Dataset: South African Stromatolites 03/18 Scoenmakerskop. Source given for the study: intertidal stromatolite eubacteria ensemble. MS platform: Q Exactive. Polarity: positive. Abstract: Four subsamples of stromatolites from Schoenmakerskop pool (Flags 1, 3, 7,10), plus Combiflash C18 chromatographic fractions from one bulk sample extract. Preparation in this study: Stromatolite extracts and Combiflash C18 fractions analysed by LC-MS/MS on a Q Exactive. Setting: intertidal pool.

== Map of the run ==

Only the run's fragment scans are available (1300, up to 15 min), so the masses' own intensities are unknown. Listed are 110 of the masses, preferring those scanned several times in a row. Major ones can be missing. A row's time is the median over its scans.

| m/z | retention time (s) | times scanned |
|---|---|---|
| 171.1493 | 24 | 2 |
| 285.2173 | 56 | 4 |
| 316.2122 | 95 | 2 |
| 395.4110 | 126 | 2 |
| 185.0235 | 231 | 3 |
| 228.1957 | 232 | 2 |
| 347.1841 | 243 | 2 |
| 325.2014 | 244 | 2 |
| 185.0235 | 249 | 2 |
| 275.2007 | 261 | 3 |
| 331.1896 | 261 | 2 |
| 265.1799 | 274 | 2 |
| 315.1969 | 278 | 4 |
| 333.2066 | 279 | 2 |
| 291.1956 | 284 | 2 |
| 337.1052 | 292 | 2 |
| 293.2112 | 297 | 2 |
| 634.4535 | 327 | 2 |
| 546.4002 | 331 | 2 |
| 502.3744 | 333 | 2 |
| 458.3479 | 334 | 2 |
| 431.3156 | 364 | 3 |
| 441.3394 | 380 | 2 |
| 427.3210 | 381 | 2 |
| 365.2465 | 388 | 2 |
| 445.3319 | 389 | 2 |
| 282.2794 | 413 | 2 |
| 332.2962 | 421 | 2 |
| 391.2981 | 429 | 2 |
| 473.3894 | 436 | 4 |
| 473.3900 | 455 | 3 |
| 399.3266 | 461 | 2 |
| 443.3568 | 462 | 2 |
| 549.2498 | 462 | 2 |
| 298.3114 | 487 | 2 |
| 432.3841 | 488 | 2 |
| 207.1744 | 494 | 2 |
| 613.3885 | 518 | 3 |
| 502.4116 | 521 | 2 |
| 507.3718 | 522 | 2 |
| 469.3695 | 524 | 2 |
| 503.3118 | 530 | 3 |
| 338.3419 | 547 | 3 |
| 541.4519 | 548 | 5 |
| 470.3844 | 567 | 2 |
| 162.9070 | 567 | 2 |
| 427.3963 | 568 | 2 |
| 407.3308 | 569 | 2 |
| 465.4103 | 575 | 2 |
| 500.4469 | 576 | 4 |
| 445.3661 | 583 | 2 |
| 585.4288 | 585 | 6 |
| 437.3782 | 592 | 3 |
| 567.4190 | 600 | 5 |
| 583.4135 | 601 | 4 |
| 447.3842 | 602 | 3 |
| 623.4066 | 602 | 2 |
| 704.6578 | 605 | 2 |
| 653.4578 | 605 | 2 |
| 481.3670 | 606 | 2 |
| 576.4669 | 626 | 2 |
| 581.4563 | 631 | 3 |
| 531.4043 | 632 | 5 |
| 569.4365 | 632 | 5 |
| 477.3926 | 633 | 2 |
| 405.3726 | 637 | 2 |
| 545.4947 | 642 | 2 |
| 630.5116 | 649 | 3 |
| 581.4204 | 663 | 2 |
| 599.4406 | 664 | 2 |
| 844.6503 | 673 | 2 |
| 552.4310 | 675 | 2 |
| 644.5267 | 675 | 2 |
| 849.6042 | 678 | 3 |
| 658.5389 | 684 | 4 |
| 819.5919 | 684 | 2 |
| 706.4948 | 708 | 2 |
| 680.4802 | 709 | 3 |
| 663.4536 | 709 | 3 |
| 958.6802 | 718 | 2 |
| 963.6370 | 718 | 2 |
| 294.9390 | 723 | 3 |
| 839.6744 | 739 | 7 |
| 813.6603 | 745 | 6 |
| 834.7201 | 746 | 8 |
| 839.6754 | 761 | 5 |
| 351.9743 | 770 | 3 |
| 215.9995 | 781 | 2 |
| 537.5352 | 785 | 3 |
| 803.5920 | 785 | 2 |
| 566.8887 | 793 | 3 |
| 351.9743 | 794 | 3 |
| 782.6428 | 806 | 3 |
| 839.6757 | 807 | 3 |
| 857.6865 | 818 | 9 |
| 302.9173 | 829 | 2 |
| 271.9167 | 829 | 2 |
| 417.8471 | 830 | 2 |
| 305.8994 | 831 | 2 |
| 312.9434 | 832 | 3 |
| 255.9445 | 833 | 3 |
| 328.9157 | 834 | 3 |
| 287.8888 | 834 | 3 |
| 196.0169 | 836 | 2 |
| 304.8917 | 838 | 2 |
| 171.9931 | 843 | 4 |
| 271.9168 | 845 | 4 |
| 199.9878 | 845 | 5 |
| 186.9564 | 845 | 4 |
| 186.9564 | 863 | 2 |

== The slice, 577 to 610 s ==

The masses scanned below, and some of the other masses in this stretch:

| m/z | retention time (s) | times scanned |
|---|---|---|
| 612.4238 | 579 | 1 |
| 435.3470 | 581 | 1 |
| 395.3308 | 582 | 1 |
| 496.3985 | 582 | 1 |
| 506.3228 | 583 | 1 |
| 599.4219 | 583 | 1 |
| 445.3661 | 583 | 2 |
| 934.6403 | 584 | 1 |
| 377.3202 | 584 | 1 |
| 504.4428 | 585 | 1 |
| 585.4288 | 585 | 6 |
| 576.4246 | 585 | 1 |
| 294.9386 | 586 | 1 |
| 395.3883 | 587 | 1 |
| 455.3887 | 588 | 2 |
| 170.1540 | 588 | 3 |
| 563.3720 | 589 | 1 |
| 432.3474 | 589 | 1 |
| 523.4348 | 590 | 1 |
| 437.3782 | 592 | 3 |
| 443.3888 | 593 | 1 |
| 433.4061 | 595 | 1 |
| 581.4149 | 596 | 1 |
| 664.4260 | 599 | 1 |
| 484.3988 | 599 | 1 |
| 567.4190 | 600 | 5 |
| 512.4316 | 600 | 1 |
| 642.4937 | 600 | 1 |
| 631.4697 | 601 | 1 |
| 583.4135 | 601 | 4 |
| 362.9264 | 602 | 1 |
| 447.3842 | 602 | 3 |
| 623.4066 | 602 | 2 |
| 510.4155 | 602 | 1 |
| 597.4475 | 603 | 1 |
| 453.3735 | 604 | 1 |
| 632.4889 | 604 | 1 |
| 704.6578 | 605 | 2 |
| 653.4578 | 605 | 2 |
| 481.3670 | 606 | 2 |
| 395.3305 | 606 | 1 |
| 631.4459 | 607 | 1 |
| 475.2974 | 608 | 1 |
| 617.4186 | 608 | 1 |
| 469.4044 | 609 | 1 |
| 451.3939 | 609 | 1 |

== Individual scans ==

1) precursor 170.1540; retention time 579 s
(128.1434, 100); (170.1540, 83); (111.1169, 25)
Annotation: C10H20NO+; most likely C10H19NO as [M+H]+. No structure assigned.
Peaks: 170.1540: C10H20NO+ (precursor); 128.1434: C8H18N+ (C2H2O lost); 111.1169: C8H15+ (C2H5NO lost)

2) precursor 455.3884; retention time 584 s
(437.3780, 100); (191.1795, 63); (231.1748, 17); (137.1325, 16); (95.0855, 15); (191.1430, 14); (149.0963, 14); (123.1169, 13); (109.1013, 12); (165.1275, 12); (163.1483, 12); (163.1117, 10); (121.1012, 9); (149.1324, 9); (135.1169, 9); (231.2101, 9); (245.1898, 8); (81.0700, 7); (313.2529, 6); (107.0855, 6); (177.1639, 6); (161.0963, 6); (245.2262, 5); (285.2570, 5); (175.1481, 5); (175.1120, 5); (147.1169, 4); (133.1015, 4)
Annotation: C31H51O2+; most likely C31H50O2 as [M+H]+. No structure assigned.
Peaks: 437.3780: C31H49O+ (H2O lost); 313.2529: C22H33O+; 285.2570: C21H33+; 245.2262: C18H29+; 245.1898: C17H25O+; 231.2101: C17H27+; 231.1748: C16H23O+; 191.1795: C14H23+; 191.1430: C13H19O+; 177.1639: C13H21+; 175.1481: C13H19+; 175.1120: C12H15O+; 165.1275: C11H17O+; 163.1483: C12H19+; 163.1117: C11H15O+; 161.0963: C11H13O+; 149.1324: C11H17+; 149.0963: C10H13O+; 147.1169: C11H15+; 137.1325: C10H17+; 135.1169: C10H15+; 133.1015: C10H13+; 123.1169: C9H15+; 121.1012: C9H13+; 109.1013: C8H13+; 107.0855: C8H11+; 95.0855: C7H11+; 81.0700: C6H9+

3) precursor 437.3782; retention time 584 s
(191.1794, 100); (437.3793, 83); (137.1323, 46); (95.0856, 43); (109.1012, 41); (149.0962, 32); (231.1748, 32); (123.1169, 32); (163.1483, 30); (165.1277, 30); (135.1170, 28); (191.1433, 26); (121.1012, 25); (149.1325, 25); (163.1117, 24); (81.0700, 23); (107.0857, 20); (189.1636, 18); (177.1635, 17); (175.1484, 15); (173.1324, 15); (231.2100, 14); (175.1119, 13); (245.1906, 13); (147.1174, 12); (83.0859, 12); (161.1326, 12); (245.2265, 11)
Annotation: Elutes with scan 2, and the two masses fit one molecule, C31H50O2, as [M+H]+ there and [M+H-H2O]+ here. The ion is then C31H49O+.
Peaks: 437.3793: C31H49O+ (precursor); 245.2265: C18H29+; 245.1906: C17H25O+; 231.2100: C17H27+; 231.1748: C16H23O+; 191.1794: C14H23+; 191.1433: C13H19O+; 189.1636: C14H21+; 177.1635: C13H21+; 175.1484: C13H19+; 175.1119: C12H15O+; 173.1324: C13H17+; 165.1277: C11H17O+; 163.1483: C12H19+; 163.1117: C11H15O+; 161.1326: C12H17+; 149.1325: C11H17+; 149.0962: C10H13O+; 147.1174: C11H15+; 137.1323: C10H17+; 135.1170: C10H15+; 123.1169: C9H15+; 121.1012: C9H13+; 109.1012: C8H13+; 107.0857: C8H11+; 95.0856: C7H11+; 83.0859: C6H11+; 81.0700: C6H9+

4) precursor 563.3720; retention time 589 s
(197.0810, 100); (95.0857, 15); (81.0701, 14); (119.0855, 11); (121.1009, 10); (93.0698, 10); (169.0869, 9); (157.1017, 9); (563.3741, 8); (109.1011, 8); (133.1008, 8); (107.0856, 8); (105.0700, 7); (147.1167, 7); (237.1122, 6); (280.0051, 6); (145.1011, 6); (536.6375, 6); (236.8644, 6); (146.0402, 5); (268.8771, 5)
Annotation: By mass alone: 169.0869 C9H13O3+, 157.1017 C12H13+, 147.1167 C11H15+, 145.1011 C11H13+, 133.1008 C10H13+, 121.1009 C9H13+, 119.0855 C9H11+, 109.1011 C8H13+, 107.0856 C8H11+, 105.0700 C8H9+, 95.0857 C7H11+, 93.0698 C7H9+, 81.0701 C6H9+. Formula candidates: C36H51O5+ 0.21. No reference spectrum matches.

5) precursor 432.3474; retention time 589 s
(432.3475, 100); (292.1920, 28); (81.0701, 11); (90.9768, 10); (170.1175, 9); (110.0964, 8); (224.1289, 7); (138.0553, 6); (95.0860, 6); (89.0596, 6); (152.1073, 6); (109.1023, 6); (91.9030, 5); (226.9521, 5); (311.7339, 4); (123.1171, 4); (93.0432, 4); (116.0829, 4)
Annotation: Tentative composition C27H46NO3+.
Peaks: 432.3475: C27H46NO3+ (precursor); 292.1920: C17H26NO3+; 224.1289: C12H18NO3+; 170.1175: C9H16NO2+; 152.1073: C9H14NO+; 138.0553: C7H8NO2+; 123.1171: C9H15+; 110.0964: C7H12N+; 95.0860: C7H11+; 81.0701: C6H9+

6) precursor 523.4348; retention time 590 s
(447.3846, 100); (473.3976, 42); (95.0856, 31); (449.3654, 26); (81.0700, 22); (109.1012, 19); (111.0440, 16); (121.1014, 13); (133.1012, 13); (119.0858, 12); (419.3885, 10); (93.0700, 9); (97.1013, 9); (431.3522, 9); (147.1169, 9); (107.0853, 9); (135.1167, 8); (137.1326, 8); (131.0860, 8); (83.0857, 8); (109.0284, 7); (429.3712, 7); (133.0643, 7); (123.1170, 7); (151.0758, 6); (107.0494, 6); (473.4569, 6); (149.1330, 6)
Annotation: Tentative composition C32H59O5+.
Peaks: 473.3976: C31H53O3+; 447.3846: C29H51O3+ (C3H8O2 lost); 429.3712: C29H49O2+; 419.3885: C28H51O2+; 151.0758: C9H11O2+; 149.1330: C11H17+; 147.1169: C11H15+; 137.1326: C10H17+; 135.1167: C10H15+; 133.1012: C10H13+; 133.0643: C9H9O+; 131.0860: C10H11+; 123.1170: C9H15+; 121.1014: C9H13+; 119.0858: C9H11+; 111.0440: C6H7O2+; 109.1012: C8H13+; 109.0284: C6H5O2+; 107.0853: C8H11+; 107.0494: C7H7O+; 97.1013: C7H13+; 95.0856: C7H11+; 93.0700: C7H9+; 83.0857: C6H11+; 81.0700: C6H9+

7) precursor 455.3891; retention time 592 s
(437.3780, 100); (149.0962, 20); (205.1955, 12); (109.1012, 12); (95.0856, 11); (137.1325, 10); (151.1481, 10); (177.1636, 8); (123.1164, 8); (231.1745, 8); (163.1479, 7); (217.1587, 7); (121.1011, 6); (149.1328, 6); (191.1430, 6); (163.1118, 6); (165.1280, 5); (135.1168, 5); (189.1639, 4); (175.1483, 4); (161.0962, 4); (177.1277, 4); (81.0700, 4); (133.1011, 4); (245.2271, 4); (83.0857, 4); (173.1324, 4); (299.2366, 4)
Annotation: C31H51O2+; most likely C31H50O2 as [M+H]+. No structure assigned.
Peaks: 437.3780: C31H49O+ (H2O lost); 231.1745: C16H23O+; 217.1587: C15H21O+; 205.1955: C15H25+; 191.1430: C13H19O+; 189.1639: C14H21+; 177.1636: C13H21+; 175.1483: C13H19+; 165.1280: C11H17O+; 163.1479: C12H19+; 163.1118: C11H15O+; 151.1481: C11H19+; 149.1328: C11H17+; 149.0962: C10H13O+; 137.1325: C10H17+; 135.1168: C10H15+; 123.1164: C9H15+; 121.1011: C9H13+; 109.1012: C8H13+; 95.0856: C7H11+

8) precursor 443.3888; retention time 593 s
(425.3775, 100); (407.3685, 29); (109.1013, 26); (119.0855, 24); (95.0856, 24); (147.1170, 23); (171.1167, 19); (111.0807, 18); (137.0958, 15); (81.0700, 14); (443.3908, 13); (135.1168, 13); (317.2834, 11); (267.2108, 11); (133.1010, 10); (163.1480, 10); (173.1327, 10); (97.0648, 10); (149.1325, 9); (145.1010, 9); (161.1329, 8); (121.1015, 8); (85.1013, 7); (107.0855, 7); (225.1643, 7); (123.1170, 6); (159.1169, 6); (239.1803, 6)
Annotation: C30H51O2+; most likely C30H50O2 as [M+H]+. No structure assigned.
Peaks: 443.3908: C30H51O2+ (precursor); 425.3775: C30H49O+ (H2O lost); 407.3685: C30H47+ (2 H2O lost); 317.2834: C22H37O+; 239.1803: C18H23+; 225.1643: C17H21+; 173.1327: C13H17+; 171.1167: C13H15+; 163.1480: C12H19+; 161.1329: C12H17+; 159.1169: C12H15+; 149.1325: C11H17+; 147.1170: C11H15+; 145.1010: C11H13+; 137.0958: C9H13O+; 135.1168: C10H15+; 133.1010: C10H13+; 123.1170: C9H15+; 121.1015: C9H13+; 119.0855: C9H11+; 111.0807: C7H11O+; 109.1013: C8H13+; 107.0855: C8H11+; 97.0648: C6H9O+; 95.0856: C7H11+; 85.1013: C6H13+; 81.0700: C6H9+

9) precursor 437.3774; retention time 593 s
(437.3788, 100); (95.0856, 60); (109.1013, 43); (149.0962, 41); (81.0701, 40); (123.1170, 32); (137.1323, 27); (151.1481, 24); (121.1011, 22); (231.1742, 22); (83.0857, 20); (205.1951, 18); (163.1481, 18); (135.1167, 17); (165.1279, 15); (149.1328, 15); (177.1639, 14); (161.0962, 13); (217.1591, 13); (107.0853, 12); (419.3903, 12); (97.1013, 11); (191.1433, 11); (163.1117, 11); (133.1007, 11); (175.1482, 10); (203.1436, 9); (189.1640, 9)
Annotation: Elutes with scan 2, and together they fit one molecule, C31H50O2, as [M+H]+ there and [M+H-H2O]+ here. That would make the ion C31H49O+.
Peaks: 437.3788: C31H49O+ (precursor); 231.1742: C16H23O+; 217.1591: C15H21O+; 205.1951: C15H25+; 203.1436: C14H19O+; 191.1433: C13H19O+; 189.1640: C14H21+; 177.1639: C13H21+; 175.1482: C13H19+; 165.1279: C11H17O+; 163.1481: C12H19+; 163.1117: C11H15O+; 161.0962: C11H13O+; 151.1481: C11H19+; 149.1328: C11H17+; 149.0962: C10H13O+; 137.1323: C10H17+; 135.1167: C10H15+; 133.1007: C10H13+; 123.1170: C9H15+; 121.1011: C9H13+; 109.1013: C8H13+; 107.0853: C8H11+; 97.1013: C7H13+; 95.0856: C7H11+; 83.0857: C6H11+; 81.0701: C6H9+

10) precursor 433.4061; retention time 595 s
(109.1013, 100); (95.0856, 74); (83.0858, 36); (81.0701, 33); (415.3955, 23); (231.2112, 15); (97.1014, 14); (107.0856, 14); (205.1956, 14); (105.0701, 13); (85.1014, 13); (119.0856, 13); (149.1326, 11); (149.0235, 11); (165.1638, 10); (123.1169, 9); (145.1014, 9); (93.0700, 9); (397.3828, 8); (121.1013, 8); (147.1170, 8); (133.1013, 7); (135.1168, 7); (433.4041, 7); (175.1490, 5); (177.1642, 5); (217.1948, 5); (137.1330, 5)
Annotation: Best formula C29H52O2 as [M+H]+; not identified further.
Peaks: 433.4041: C29H53O2+ (precursor); 415.3955: C29H51O+ (H2O lost); 397.3828: C29H49+ (2 H2O lost); 231.2112: C17H27+; 217.1948: C16H25+; 205.1956: C15H25+; 177.1642: C13H21+; 175.1490: C13H19+; 165.1638: C12H21+; 149.1326: C11H17+; 147.1170: C11H15+; 145.1014: C11H13+; 137.1330: C10H17+; 135.1168: C10H15+; 133.1013: C10H13+; 123.1169: C9H15+; 121.1013: C9H13+; 119.0856: C9H11+; 109.1013: C8H13+; 107.0856: C8H11+; 105.0701: C8H9+; 97.1014: C7H13+; 95.0856: C7H11+; 93.0700: C7H9+; 85.1014: C6H13+; 83.0858: C6H11+; 81.0701: C6H9+

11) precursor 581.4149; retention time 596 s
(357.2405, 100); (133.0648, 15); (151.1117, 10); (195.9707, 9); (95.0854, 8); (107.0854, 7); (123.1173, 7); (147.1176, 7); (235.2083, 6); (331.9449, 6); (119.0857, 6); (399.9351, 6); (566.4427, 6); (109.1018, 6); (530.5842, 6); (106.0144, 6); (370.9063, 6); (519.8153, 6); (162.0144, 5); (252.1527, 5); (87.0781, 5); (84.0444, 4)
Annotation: By mass alone: 147.1176 C11H15+, 123.1173 C9H15+, 119.0857 C9H11+, 109.1018 C8H13+, 107.0854 C8H11+, 95.0854 C7H11+. No confident formula. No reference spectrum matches.

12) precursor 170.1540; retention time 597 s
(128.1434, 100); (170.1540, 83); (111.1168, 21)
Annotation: C10H20NO+; most likely C10H19NO as [M+H]+. No structure assigned.
Peaks: 170.1540: C10H20NO+ (precursor); 128.1434: C8H18N+ (C2H2O lost); 111.1168: C8H15+ (C2H5NO lost)

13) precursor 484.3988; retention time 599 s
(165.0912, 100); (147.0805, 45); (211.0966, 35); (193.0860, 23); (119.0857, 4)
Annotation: Tentative composition C28H54NO5+. This scan alone may not settle the call.
Peaks: 211.0966: C11H15O4+; 193.0860: C11H13O3+; 165.0912: C10H13O2+; 147.0805: C10H11O+; 119.0857: C9H11+

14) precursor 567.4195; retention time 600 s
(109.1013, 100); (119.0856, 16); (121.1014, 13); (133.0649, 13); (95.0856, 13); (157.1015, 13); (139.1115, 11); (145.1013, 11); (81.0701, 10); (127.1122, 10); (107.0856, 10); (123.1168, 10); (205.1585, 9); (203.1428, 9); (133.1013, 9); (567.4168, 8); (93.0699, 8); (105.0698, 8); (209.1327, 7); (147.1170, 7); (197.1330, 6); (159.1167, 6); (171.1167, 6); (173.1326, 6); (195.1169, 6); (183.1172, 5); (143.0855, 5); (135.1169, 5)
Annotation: Ion formula C40H55O2+; adduct and structure open.
Peaks: 567.4168: C40H55O2+ (precursor); 209.1327: C16H17+; 205.1585: C14H21O+; 203.1428: C14H19O+; 197.1330: C15H17+; 195.1169: C15H15+; 183.1172: C14H15+; 173.1326: C13H17+; 171.1167: C13H15+; 159.1167: C12H15+; 157.1015: C12H13+; 147.1170: C11H15+; 145.1013: C11H13+; 143.0855: C11H11+; 139.1115: C9H15O+; 135.1169: C10H15+; 133.1013: C10H13+; 133.0649: C9H9O+; 127.1122: C8H15O+; 123.1168: C9H15+; 121.1014: C9H13+; 119.0856: C9H11+; 109.1013: C8H13+; 107.0856: C8H11+; 105.0698: C8H9+; 95.0856: C7H11+; 93.0699: C7H9+; 81.0701: C6H9+

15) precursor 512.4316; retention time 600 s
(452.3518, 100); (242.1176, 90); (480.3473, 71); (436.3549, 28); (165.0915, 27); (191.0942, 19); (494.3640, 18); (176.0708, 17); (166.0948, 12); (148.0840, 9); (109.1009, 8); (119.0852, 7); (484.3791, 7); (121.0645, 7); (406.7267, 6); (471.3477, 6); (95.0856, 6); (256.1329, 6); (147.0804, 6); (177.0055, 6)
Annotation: By mass alone: 119.0852 C9H11+, 109.1009 C8H13+, 95.0856 C7H11+. No confident formula. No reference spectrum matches.

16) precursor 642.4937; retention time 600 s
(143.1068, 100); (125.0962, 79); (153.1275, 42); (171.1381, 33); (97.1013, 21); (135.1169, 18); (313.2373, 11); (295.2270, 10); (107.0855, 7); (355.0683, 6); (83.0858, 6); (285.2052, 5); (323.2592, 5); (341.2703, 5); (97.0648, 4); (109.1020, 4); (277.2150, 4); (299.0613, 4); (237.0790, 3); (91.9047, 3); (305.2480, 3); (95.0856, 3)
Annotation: Ion formula C36H68NO8+; adduct and structure open.
Peaks: 341.2703: C20H37O4+; 323.2592: C20H35O3+; 313.2373: C18H33O4+; 295.2270: C18H31O3+; 285.2052: C16H29O4+; 171.1381: C10H19O2+; 153.1275: C10H17O+; 143.1068: C8H15O2+; 135.1169: C10H15+; 125.0962: C8H13O+; 109.1020: C8H13+; 107.0855: C8H11+; 97.1013: C7H13+; 97.0648: C6H9O+; 83.0858: C6H11+

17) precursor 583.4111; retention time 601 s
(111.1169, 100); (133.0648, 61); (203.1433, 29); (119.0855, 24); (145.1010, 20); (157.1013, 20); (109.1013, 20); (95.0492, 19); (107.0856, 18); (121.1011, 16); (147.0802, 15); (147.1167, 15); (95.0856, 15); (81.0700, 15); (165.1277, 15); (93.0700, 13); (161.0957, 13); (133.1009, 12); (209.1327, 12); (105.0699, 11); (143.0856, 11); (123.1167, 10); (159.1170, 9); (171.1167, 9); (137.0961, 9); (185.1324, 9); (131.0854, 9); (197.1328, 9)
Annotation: Tentatively 4',4'-dihydroxyechinenone, CC(C=CC=C(C)C=CC1=C(C)C(=O)CCC1(C)C)=CC=CC=C(C)C=CC=C(C)C=CC1=C(C)C(O)(O)CCC1(C)C or a related isomer (C40H54O3, [M+H]+).
Peaks: 209.1327: C16H17+; 203.1433: C14H19O+; 197.1328: C15H17+; 185.1324: C14H17+; 171.1167: C13H15+; 165.1277: C11H17O+; 161.0957: C11H13O+; 159.1170: C12H15+; 157.1013: C12H13+; 147.1167: C11H15+; 147.0802: C10H11O+; 145.1010: C11H13+; 143.0856: C11H11+; 137.0961: C9H13O+; 133.1009: C10H13+; 133.0648: C9H9O+; 131.0854: C10H11+; 123.1167: C9H15+; 121.1011: C9H13+; 119.0855: C9H11+; 111.1169: C8H15+; 109.1013: C8H13+; 107.0856: C8H11+; 105.0699: C8H9+; 95.0856: C7H11+; 95.0492: C6H7O+; 93.0700: C7H9+; 81.0700: C6H9+

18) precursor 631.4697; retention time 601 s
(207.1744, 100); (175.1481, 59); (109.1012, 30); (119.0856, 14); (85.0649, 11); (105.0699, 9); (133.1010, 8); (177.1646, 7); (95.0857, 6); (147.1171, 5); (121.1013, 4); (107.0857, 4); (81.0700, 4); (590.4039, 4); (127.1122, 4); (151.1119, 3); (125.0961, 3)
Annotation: Formula candidates: C35H68O7P+ 0.53; C37H63N2O6+ 0.16. If right, neutral C35H67O7P, [M+H]+. Assuming C35H68O7P+: assigned product ions: 207.1744 C14H23O+, 177.1646 C13H21+, 175.1481 C13H19+, 147.1171 C11H15+, 133.1010 C10H13+, 121.1013 C9H13+, 119.0856 C9H11+, 109.1012 C8H13+, 107.0857 C8H11+, 105.0699 C8H9+, 95.0857 C7H11+, 85.0649 C5H9O+. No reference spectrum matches.

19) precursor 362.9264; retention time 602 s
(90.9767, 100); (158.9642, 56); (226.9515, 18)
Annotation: Reads as salt cluster ion.

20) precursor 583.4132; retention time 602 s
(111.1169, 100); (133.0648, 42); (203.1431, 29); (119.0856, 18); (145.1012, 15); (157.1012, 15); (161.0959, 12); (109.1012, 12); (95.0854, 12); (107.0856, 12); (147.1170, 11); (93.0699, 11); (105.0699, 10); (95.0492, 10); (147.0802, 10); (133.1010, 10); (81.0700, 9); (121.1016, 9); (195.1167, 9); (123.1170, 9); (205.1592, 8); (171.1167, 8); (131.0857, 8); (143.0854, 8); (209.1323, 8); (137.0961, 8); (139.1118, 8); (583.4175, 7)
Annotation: Ion formula C40H55O3+; adduct and structure open.
Peaks: 583.4175: C40H55O3+ (precursor); 209.1323: C16H17+; 205.1592: C14H21O+; 203.1431: C14H19O+; 195.1167: C15H15+; 171.1167: C13H15+; 161.0959: C11H13O+; 157.1012: C12H13+; 147.1170: C11H15+; 147.0802: C10H11O+; 145.1012: C11H13+; 143.0854: C11H11+; 139.1118: C9H15O+; 137.0961: C9H13O+; 133.1010: C10H13+; 133.0648: C9H9O+; 131.0857: C10H11+; 123.1170: C9H15+; 121.1016: C9H13+; 119.0856: C9H11+; 111.1169: C8H15+; 109.1012: C8H13+; 107.0856: C8H11+; 105.0699: C8H9+; 95.0854: C7H11+; 95.0492: C6H7O+; 93.0699: C7H9+; 81.0700: C6H9+

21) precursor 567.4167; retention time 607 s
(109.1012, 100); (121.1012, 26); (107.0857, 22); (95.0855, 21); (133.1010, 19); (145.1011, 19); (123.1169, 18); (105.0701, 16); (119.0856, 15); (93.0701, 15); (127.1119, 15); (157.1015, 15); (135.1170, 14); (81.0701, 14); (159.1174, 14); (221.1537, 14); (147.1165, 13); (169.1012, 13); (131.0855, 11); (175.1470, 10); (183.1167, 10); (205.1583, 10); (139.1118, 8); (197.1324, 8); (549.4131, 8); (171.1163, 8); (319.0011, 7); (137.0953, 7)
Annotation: C40H55O2+; most likely C40H54O2 as [M+H]+. No structure assigned.
Peaks: 221.1537: C14H21O2+; 205.1583: C14H21O+; 197.1324: C15H17+; 183.1167: C14H15+; 171.1163: C13H15+; 169.1012: C13H13+; 159.1174: C12H15+; 157.1015: C12H13+; 147.1165: C11H15+; 145.1011: C11H13+; 139.1118: C9H15O+; 137.0953: C9H13O+; 135.1170: C10H15+; 133.1010: C10H13+; 131.0855: C10H11+; 127.1119: C8H15O+; 123.1169: C9H15+; 121.1012: C9H13+; 119.0856: C9H11+; 109.1012: C8H13+; 107.0857: C8H11+; 105.0701: C8H9+; 95.0855: C7H11+; 93.0701: C7H9+; 81.0701: C6H9+

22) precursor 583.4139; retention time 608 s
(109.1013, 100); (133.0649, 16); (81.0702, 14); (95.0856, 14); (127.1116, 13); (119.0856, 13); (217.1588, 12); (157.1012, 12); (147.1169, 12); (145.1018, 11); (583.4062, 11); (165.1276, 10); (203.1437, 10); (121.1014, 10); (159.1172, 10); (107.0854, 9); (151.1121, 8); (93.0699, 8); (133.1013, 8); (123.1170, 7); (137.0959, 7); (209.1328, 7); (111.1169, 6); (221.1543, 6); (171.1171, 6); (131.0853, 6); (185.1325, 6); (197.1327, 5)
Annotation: Ion formula C40H55O3+; adduct and structure open.
Peaks: 221.1543: C14H21O2+; 217.1588: C15H21O+; 209.1328: C16H17+; 203.1437: C14H19O+; 197.1327: C15H17+; 185.1325: C14H17+; 171.1171: C13H15+; 165.1276: C11H17O+; 159.1172: C12H15+; 157.1012: C12H13+; 151.1121: C10H15O+; 147.1169: C11H15+; 145.1018: C11H13+; 137.0959: C9H13O+; 133.1013: C10H13+; 133.0649: C9H9O+; 131.0853: C10H11+; 127.1116: C8H15O+; 123.1170: C9H15+; 121.1014: C9H13+; 119.0856: C9H11+; 111.1169: C8H15+; 109.1013: C8H13+; 107.0854: C8H11+; 95.0856: C7H11+; 93.0699: C7H9+; 81.0702: C6H9+

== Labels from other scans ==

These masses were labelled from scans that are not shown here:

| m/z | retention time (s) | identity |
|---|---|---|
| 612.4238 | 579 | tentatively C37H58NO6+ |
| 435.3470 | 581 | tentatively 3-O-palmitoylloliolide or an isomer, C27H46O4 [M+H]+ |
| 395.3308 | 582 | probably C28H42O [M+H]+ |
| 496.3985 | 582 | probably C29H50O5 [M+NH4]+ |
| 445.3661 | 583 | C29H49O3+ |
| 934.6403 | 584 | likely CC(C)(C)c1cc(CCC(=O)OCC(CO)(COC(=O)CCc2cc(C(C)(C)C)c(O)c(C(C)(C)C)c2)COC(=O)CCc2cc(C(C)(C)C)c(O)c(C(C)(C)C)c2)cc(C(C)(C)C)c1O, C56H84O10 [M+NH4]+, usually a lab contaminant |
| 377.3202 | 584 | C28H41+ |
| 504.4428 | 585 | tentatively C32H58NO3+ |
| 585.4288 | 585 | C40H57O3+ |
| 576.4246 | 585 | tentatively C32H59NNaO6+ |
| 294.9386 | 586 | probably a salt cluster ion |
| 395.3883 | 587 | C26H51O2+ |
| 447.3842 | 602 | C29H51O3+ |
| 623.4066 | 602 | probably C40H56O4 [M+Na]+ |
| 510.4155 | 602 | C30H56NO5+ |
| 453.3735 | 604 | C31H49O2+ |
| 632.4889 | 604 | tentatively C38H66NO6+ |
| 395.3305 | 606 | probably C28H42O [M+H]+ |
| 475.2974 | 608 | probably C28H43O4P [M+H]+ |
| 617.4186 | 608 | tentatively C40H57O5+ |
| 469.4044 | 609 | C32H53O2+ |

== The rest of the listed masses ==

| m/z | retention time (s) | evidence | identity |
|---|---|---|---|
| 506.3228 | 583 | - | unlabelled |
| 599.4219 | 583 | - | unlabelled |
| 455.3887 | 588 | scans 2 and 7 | probably C31H50O2 [M+H]+ |
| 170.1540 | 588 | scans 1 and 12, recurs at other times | probably C10H19NO [M+H]+ (perhaps background, or a peak's tail) |
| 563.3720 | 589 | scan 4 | unlabelled |
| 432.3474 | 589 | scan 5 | tentatively C27H46NO3+ |
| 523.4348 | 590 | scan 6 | tentatively C32H59O5+ |
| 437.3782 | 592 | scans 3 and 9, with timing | probably [M+H-H2O]+ of the molecule that gives 455.3887 (C31H50O2) |
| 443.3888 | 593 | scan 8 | probably C30H50O2 [M+H]+ |
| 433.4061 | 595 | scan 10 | probably C29H52O2 [M+H]+ |
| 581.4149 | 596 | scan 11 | unlabelled |
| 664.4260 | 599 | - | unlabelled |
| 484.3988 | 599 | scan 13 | tentatively C28H54NO5+ |
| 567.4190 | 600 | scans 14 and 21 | probably C40H54O2 [M+H]+ |
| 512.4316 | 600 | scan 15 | unlabelled |
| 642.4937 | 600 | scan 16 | C36H68NO8+ |
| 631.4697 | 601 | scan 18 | unlabelled |
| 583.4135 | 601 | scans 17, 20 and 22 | tentatively 4',4'-dihydroxyechinenone or an isomer, C40H54O3 [M+H]+ |
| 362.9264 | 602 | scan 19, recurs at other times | probably a salt cluster ion (perhaps background, or a peak's tail) |
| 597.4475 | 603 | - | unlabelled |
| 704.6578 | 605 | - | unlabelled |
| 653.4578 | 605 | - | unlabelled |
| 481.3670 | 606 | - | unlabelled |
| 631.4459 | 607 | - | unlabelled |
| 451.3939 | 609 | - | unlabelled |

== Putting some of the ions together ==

- At 588 s, 2 masses probably come from one molecule, C31H50O2: 455.3887 [M+H]+ and 437.3782 [M+H-H2O]+.